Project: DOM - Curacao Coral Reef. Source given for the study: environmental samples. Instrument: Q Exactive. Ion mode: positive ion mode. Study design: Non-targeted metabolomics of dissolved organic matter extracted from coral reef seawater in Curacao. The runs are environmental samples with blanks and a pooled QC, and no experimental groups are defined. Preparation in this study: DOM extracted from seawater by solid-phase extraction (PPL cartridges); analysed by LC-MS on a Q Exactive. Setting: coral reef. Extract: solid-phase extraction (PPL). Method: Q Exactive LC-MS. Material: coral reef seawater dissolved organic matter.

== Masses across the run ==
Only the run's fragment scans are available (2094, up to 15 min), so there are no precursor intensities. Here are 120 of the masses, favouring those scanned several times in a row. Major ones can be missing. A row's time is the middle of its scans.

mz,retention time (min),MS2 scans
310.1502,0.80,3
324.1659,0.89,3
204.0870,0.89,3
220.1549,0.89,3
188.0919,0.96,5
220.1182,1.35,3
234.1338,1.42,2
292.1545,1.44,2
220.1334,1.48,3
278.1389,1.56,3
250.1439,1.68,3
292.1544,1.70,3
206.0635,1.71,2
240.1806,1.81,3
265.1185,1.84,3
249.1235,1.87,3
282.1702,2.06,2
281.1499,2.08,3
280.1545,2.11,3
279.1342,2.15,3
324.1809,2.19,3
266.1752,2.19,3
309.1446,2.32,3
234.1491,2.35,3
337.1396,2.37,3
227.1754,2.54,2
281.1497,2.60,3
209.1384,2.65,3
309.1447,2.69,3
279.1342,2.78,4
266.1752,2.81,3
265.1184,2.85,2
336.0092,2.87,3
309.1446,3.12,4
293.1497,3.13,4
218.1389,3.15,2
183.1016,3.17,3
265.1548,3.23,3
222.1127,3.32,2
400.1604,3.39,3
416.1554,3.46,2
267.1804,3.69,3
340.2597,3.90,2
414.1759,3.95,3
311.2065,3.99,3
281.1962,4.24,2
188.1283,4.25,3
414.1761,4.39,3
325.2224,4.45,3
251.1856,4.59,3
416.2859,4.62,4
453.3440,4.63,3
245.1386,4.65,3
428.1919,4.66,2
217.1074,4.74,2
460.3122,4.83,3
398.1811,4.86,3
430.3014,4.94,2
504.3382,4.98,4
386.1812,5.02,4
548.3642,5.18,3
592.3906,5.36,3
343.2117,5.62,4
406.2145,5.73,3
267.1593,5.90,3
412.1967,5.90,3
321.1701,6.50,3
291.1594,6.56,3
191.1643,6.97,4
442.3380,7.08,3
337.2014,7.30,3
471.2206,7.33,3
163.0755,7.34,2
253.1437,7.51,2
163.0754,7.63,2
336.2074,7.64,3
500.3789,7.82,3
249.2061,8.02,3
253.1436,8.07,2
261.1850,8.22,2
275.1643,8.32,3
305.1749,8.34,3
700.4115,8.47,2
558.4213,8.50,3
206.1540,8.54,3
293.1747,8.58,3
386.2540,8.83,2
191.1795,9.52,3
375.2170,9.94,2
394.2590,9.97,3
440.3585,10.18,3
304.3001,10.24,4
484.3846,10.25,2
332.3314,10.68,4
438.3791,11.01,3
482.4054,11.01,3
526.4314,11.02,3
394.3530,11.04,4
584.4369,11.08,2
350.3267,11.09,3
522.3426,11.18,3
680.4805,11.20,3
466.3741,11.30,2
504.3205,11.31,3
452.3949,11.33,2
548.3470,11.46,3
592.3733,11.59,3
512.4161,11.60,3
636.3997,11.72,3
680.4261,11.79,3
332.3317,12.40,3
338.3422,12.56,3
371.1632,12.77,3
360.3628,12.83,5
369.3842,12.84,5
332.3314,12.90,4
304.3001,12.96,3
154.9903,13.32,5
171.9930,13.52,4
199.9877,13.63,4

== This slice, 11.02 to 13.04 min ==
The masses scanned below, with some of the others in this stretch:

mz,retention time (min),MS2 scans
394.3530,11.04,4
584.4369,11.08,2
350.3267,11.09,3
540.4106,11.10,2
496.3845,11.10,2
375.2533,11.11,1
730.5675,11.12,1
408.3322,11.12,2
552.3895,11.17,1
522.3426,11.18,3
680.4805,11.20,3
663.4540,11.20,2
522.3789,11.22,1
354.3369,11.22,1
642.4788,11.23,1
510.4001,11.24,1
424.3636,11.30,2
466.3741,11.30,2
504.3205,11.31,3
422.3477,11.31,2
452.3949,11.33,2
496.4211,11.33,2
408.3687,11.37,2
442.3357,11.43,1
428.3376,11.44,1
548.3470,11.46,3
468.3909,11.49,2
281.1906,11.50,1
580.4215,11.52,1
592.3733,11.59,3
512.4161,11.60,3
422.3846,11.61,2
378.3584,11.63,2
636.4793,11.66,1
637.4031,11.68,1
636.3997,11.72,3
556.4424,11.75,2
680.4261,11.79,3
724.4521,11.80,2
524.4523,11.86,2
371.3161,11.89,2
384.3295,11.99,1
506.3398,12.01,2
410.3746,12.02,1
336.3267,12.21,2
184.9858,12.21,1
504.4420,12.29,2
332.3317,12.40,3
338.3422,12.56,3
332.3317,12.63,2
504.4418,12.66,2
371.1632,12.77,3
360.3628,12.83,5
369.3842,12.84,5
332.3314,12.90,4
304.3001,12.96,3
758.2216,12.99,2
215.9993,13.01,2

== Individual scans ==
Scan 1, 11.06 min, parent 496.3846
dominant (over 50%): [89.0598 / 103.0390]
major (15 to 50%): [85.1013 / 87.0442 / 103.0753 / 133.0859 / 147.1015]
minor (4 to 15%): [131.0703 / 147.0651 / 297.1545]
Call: Likely formula C25H50O8 ([M+NH4]+, ion C25H54NO8+). Likely class: Carboxylic acids and derivatives.
Assigned peaks: 297.1545 = C12H25O8+ | 147.1015 = C7H15O3+ | 147.0651 = C6H11O4+ | 133.0859 = C6H13O3+ | 131.0703 = C6H11O3+ | 103.0753 = C5H11O2+ | 103.0390 = C4H7O3+ | 89.0598 = C4H9O2+ | 87.0442 = C4H7O2+ | 85.1013 = C6H13+
Candidates for C25H50O8 [M+NH4]+, with the chance of each: CCCCCCCCCCCCCOCCOCCOCCOCCOCCOCC(=O)O (28%) | other (72%)

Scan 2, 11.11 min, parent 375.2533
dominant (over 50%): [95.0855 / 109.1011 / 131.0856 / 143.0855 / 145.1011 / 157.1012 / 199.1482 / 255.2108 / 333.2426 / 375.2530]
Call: Composition C23H35O4+; not identified further.
Assigned peaks: 375.2530 = C23H35O4+ (precursor) | 333.2426 = C21H33O3+ | 255.2108 = C19H27+ | 199.1482 = C15H19+ | 157.1012 = C12H13+ | 145.1011 = C11H13+ | 143.0855 = C11H11+ | 131.0856 = C10H11+ | 109.1011 = C8H13+ | 95.0855 = C7H11+

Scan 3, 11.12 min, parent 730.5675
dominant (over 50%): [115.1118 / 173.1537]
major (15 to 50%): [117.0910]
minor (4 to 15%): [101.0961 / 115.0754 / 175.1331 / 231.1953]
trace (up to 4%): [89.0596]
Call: Likely formula C37H76O12 ([M+NH4]+, ion C37H80NO12+). Likely class: Organooxygen compounds.
Assigned peaks: 231.1953 = C13H27O3+ | 175.1331 = C9H19O3+ | 173.1537 = C10H21O2+ | 117.0910 = C6H13O2+ | 115.1118 = C7H15O+ | 115.0754 = C6H11O2+ | 101.0961 = C6H13O+
Candidates for C37H76O12 [M+NH4]+, with the chance of each: CCCCOCC(C)OCC(C)OCC(C)OCC(C)OCC(C)OCC(C)OCC(C)OCC(C)OCC(C)OCC(C)OCC(C)O (38%) | CCCCOC(C)COC(C)COC(C)COC(C)COC(C)COC(C)COC(C)COC(C)COC(C)COC(C)COC(C)CO (13%) | CCCCOCCCOCCCOCCCOCCCOCCCOCCCOCCCOCCCOCCCOCCCOCCCO (3%) | other (46%)

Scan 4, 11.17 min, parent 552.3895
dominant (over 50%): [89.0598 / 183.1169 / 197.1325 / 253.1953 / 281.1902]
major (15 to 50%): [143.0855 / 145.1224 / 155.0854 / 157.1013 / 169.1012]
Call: Likely formula C31H50O7 ([M+NH4]+, ion C31H54NO7+).
Assigned peaks: 281.1902 = C20H25O+ | 253.1953 = C19H25+ | 197.1325 = C15H17+ | 183.1169 = C14H15+ | 169.1012 = C13H13+ | 157.1013 = C12H13+ | 155.0854 = C12H11+ | 145.1224 = C8H17O2+ | 143.0855 = C11H11+

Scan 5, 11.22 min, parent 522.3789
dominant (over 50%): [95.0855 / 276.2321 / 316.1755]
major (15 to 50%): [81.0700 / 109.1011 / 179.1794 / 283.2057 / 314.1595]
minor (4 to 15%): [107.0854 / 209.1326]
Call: Composition C30H52NO6+; not identified further.
Assigned peaks: 316.1755 = C15H26NO6+ | 314.1595 = C15H24NO6+ | 283.2057 = C20H27O+ | 276.2321 = C18H30NO+ | 209.1326 = C16H17+ | 179.1794 = C13H23+ | 109.1011 = C8H13+ | 107.0854 = C8H11+ | 95.0855 = C7H11+ | 81.0700 = C6H9+

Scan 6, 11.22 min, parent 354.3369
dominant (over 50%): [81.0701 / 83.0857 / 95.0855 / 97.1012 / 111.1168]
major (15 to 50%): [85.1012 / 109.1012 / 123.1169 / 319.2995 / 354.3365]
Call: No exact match. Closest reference: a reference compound, NCCCCCCCCCCCCCCCC(=O)C1CCCCC1 ([M+H]+ 338.3417), shifted by +15.9949 (+O). 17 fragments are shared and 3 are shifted. So [M+H]+ of C22H43NO2. Treat the relationship as a lead only.
Assigned peaks: 354.3365 = C22H44NO2+ (precursor) | 319.2995 = C22H39O+ | 123.1169 = C9H15+ | 111.1168 = C8H15+ | 109.1012 = C8H13+ | 97.1012 = C7H13+ | 95.0855 = C7H11+ | 85.1012 = C6H13+ | 83.0857 = C6H11+ | 81.0701 = C6H9+

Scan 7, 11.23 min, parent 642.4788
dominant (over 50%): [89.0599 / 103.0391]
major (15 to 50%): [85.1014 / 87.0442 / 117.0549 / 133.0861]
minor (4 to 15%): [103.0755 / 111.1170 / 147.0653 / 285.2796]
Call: [M+NH4]+ of C32H64O11; a weak lead is CCCCCCCCCCCCCCOCCOCCOCCOCCOCCOCCOCCOCCOCC(=O)O or something close to it. Likely class: Carboxylic acids and derivatives.
Assigned peaks: 285.2796 = C18H37O2+ | 147.0653 = C6H11O4+ | 133.0861 = C6H13O3+ | 117.0549 = C5H9O3+ | 111.1170 = C8H15+ | 103.0755 = C5H11O2+ | 103.0391 = C4H7O3+ | 89.0599 = C4H9O2+ | 87.0442 = C4H7O2+ | 85.1014 = C6H13+

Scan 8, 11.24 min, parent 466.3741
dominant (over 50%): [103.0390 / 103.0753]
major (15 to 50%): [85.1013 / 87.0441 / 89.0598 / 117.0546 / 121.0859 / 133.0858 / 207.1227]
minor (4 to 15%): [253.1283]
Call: Ion formula probably C24H52NO7+.
Assigned peaks: 253.1283 = C10H21O7+ | 207.1227 = C9H19O5+ | 121.0859 = C5H13O3+ | 117.0546 = C5H9O3+ | 103.0753 = C5H11O2+ | 103.0390 = C4H7O3+ | 87.0441 = C4H7O2+ | 85.1013 = C6H13+
Candidates for C24H48O7 [M+NH4]+, with the chance of each: CCCCCCCCCCCCCCOCCOCCOCCOCCOCC(=O)O (31%) | other (69%)

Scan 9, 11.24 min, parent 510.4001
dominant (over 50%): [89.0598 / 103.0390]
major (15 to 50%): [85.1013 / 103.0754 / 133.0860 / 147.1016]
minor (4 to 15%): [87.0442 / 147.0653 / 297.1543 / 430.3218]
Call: Likely formula C26H52O8 ([M+NH4]+, ion C26H56NO8+).
Assigned peaks: 297.1543 = C12H25O8+ | 147.1016 = C7H15O3+ | 147.0653 = C6H11O4+ | 133.0860 = C6H13O3+ | 103.0754 = C5H11O2+ | 103.0390 = C4H7O3+ | 89.0598 = C4H9O2+ | 87.0442 = C4H7O2+ | 85.1013 = C6H13+
Candidates for C26H52O8 [M+NH4]+, with the chance of each: CCCCCCCCCCCCCCOCCOCCOCCOCCOCCOCC(=O)O (13%) | other (87%)

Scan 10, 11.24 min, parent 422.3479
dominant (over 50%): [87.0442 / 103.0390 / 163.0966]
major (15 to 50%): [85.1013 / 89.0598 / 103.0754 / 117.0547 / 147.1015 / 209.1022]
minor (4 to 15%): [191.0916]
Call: Likely formula C22H44O6 ([M+NH4]+, ion C22H48NO6+).
Assigned peaks: 209.1022 = C8H17O6+ | 191.0916 = C8H15O5+ | 163.0966 = C7H15O4+ | 147.1015 = C7H15O3+ | 117.0547 = C5H9O3+ | 103.0754 = C5H11O2+ | 103.0390 = C4H7O3+ | 87.0442 = C4H7O2+ | 85.1013 = C6H13+
Candidates for C22H44O6 [M+NH4]+, with the chance of each: 2-[2-[2-(2-tetradecoxyethoxy)ethoxy]ethoxy]acetic acid, CCCCCCCCCCCCCCOCCOCCOCCOCC(=O)O (18%) | other (82%)

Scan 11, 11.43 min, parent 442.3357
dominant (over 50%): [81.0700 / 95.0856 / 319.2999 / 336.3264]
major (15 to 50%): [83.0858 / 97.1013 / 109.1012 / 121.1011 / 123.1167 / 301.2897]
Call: Ion C25H48NO3S+; neutral C25H47NO3S, RDBE 3; structure open.
Assigned peaks: 336.3264 = C22H42NO+ | 319.2999 = C22H39O+ | 301.2897 = C22H37+ | 123.1167 = C9H15+ | 121.1011 = C9H13+ | 109.1012 = C8H13+ | 97.1013 = C7H13+ | 95.0856 = C7H11+ | 83.0858 = C6H11+ | 81.0700 = C6H9+

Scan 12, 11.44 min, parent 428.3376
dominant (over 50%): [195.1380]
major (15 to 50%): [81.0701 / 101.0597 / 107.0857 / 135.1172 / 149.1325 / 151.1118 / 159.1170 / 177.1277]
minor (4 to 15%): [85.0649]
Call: Ion formula probably C24H46NO5+. This ion alone may not settle the call.
Assigned peaks: 195.1380 = C12H19O2+ | 177.1277 = C12H17O+ | 159.1170 = C12H15+ | 151.1118 = C10H15O+ | 149.1325 = C11H17+ | 135.1172 = C10H15+ | 107.0857 = C8H11+ | 101.0597 = C5H9O2+ | 85.0649 = C5H9O+ | 81.0701 = C6H9+

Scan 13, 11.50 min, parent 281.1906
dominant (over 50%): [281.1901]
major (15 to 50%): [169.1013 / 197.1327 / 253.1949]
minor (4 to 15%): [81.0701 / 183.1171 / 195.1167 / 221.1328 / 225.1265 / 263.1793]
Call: Composition C20H25O+; not identified further.
Assigned peaks: 281.1901 = C20H25O+ (precursor) | 263.1793 = C20H23+ | 253.1949 = C19H25+ | 225.1265 = C16H17O+ | 221.1328 = C17H17+ | 197.1327 = C15H17+ | 195.1167 = C15H15+ | 183.1171 = C14H15+ | 169.1013 = C13H13+ | 81.0701 = C6H9+

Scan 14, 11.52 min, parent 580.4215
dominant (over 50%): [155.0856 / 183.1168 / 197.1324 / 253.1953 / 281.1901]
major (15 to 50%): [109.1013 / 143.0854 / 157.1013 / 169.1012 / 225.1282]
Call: Likely formula C33H54O7 ([M+NH4]+, ion C33H58NO7+).
Assigned peaks: 281.1901 = C20H25O+ | 253.1953 = C19H25+ | 225.1282 = C16H17O+ | 197.1324 = C15H17+ | 183.1168 = C14H15+ | 169.1012 = C13H13+ | 157.1013 = C12H13+ | 155.0856 = C12H11+ | 143.0854 = C11H11+ | 109.1013 = C8H13+

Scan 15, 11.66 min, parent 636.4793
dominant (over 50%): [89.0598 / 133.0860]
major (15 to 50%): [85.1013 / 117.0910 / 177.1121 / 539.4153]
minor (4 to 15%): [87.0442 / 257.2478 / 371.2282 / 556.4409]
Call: Small ions: 133.0860 C6H13O3+, 117.0910 C6H13O2+, 89.0598 C4H9O2+, 87.0442 C4H7O2+, 85.1013 C6H13+.

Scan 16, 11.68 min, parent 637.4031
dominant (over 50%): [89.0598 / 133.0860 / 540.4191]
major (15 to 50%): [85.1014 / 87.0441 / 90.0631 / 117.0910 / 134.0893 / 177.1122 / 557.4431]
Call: [M+NH4]+ of C28H58O12S; a weak lead is CCCCCCCCCCCCOCCOCCOCCOCCOCCOCCOCCOCCOS(=O)(=O)O or something close to it. Likely class: Organic sulfuric acids and derivatives. The selected precursor is its M+1 isotope peak.

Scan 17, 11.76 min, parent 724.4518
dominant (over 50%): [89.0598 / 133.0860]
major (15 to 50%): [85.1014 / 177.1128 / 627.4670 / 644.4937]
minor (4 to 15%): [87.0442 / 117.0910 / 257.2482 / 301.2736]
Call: [M+NH4]+ of C32H66O14S; a weak lead is CCCCCCCCCCCCOCCOCCOCCOCCOCCOCCOCCOCCOCCOCCOS(=O)(=O)O or something close to it. Likely class: Organic sulfuric acids and derivatives.
Assigned peaks: 627.4670 = C32H67O11+ | 301.2736 = C18H37O3+ | 257.2482 = C16H33O2+ | 177.1128 = C8H17O4+ | 133.0860 = C6H13O3+ | 117.0910 = C6H13O2+ | 89.0598 = C4H9O2+ | 87.0442 = C4H7O2+ | 85.1014 = C6H13+

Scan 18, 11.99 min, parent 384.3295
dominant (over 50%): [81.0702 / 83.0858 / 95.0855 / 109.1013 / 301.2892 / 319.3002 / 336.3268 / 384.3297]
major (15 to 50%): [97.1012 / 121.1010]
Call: Likely formula C23H45NOS ([M+H]+, ion C23H46NOS+).
Assigned peaks: 384.3297 = C23H46NOS+ (precursor) | 336.3268 = C22H42NO+ | 319.3002 = C22H39O+ | 301.2892 = C22H37+ | 121.1010 = C9H13+ | 109.1013 = C8H13+ | 97.1012 = C7H13+ | 95.0855 = C7H11+ | 83.0858 = C6H11+ | 81.0702 = C6H9+

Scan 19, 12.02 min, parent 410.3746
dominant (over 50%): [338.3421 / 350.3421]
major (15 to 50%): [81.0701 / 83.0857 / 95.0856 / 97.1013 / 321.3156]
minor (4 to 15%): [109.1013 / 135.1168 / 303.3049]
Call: Likely formula C24H47N3O2 ([M+H]+, ion C24H48N3O2+).
Assigned peaks: 350.3421 = C23H44NO+ | 338.3421 = C22H44NO+ | 321.3156 = C22H41O+ | 303.3049 = C22H39+ | 135.1168 = C10H15+ | 109.1013 = C8H13+ | 97.1013 = C7H13+ | 95.0856 = C7H11+ | 83.0857 = C6H11+ | 81.0701 = C6H9+

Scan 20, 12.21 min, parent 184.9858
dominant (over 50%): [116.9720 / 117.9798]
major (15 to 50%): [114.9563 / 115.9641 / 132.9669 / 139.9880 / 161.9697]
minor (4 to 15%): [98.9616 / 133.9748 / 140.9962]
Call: Likely inorganic or metal-containing ion.

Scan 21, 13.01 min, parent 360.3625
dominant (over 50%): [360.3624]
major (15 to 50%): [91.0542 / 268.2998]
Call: [M]+ of C25H46N: Cetalkonium, CCCCCCCCCCCCCCCC[N+](C)(C)Cc1ccccc1, or an isomer much like it. Likely class: Benzene and substituted derivatives.
Assigned peaks: 360.3624 = C25H46N+ (precursor) | 268.2998 = C18H38N+ | 91.0542 = C7H7+

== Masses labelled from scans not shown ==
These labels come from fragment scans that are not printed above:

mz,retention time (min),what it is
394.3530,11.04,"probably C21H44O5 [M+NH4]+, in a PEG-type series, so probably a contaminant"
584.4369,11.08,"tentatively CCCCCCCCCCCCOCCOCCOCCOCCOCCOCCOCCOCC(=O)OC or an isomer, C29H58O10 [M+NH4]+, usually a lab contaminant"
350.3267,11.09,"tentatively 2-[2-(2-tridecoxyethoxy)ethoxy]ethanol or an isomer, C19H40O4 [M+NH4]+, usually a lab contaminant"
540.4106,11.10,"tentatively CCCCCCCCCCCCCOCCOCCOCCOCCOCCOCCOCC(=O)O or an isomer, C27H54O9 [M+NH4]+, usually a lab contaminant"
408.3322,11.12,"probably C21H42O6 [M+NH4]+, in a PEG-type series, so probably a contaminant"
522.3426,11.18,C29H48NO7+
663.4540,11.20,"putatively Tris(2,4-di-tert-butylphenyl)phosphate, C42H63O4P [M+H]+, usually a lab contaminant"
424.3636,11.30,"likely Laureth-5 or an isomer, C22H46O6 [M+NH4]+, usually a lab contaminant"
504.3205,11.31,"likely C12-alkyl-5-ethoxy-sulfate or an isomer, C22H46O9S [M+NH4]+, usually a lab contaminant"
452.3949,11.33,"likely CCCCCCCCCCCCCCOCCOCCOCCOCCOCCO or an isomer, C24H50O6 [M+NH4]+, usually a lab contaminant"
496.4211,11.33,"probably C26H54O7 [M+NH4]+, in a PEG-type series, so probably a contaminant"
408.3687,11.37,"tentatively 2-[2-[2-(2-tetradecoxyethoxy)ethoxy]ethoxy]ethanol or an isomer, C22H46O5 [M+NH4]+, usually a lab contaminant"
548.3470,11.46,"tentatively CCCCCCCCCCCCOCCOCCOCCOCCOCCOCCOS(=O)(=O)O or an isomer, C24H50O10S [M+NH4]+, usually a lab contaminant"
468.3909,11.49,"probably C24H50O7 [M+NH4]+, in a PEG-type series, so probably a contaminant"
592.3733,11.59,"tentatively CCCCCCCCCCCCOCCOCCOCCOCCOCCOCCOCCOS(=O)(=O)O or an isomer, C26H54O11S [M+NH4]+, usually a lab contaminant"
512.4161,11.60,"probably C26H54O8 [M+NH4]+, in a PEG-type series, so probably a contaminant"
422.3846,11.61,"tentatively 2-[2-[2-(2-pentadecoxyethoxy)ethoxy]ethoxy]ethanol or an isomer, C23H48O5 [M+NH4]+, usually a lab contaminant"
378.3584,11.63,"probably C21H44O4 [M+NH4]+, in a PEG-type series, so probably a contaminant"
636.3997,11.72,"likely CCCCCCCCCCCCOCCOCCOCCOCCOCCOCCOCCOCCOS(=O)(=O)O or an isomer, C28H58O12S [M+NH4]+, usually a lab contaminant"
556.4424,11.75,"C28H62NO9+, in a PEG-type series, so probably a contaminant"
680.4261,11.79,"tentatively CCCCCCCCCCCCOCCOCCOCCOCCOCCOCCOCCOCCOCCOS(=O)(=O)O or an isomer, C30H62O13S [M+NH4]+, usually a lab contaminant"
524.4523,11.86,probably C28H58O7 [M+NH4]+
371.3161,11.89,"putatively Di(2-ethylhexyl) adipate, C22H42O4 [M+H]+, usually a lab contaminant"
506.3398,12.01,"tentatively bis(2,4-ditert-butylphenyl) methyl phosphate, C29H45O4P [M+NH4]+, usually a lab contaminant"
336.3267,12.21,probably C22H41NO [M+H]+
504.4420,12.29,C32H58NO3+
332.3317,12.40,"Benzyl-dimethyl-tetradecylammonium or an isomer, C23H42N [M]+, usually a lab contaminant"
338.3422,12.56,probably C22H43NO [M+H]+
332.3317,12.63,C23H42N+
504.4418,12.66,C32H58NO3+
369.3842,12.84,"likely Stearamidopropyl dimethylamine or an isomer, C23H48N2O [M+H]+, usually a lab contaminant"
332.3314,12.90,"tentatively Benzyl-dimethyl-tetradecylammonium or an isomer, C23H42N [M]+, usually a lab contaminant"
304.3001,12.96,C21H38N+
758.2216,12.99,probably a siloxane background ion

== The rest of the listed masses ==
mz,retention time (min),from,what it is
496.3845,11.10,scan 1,"probably C25H50O8 [M+NH4]+, in a PEG-type series, so probably a contaminant"
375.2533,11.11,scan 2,C23H35O4+
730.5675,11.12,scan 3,probably C37H76O12 [M+NH4]+
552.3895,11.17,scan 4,probably C31H50O7 [M+NH4]+
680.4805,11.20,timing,"probably [M+NH4]+ of the molecule that gives 663.4540 (putatively Tris(2,4-di-tert-butylphenyl)phosphate), usually a lab contaminant"
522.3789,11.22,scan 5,C30H52NO6+
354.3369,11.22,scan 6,probably C22H43NO2 [M+H]+
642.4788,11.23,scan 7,"tentatively CCCCCCCCCCCCCCOCCOCCOCCOCCOCCOCCOCCOCCOCC(=O)O or an isomer, C32H64O11 [M+NH4]+, usually a lab contaminant"
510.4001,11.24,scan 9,"probably C26H52O8 [M+NH4]+, in a PEG-type series, so probably a contaminant"
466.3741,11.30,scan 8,"tentatively C24H52NO7+, in a PEG-type series, so probably a contaminant"
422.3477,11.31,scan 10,"probably C22H44O6 [M+NH4]+, in a PEG-type series, so probably a contaminant"
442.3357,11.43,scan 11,C25H48NO3S+
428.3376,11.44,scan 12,tentatively C24H46NO5+
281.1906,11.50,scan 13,C20H25O+
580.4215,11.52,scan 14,probably C33H54O7 [M+NH4]+
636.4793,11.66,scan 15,unknown
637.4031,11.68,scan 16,perhaps an isotope peak of C28H62NO12S+
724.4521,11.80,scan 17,"tentatively CCCCCCCCCCCCOCCOCCOCCOCCOCCOCCOCCOCCOCCOCCOS(=O)(=O)O or an isomer, C32H66O14S [M+NH4]+, usually a lab contaminant"
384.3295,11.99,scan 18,probably C23H45NOS [M+H]+
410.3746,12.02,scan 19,probably C24H47N3O2 [M+H]+
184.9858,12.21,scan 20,probably an inorganic or metal-containing ion
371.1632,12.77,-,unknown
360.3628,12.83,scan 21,"Cetalkonium or an isomer, C25H46N [M]+, usually a lab contaminant"
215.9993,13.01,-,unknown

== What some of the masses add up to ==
- At 11.20 min, 2 masses probably come from one molecule, putatively Tris(2,4-di-tert-butylphenyl)phosphate (C42H63O4P), usually a lab contaminant: 663.4540 [M+H]+ and 680.4805 [M+NH4]+.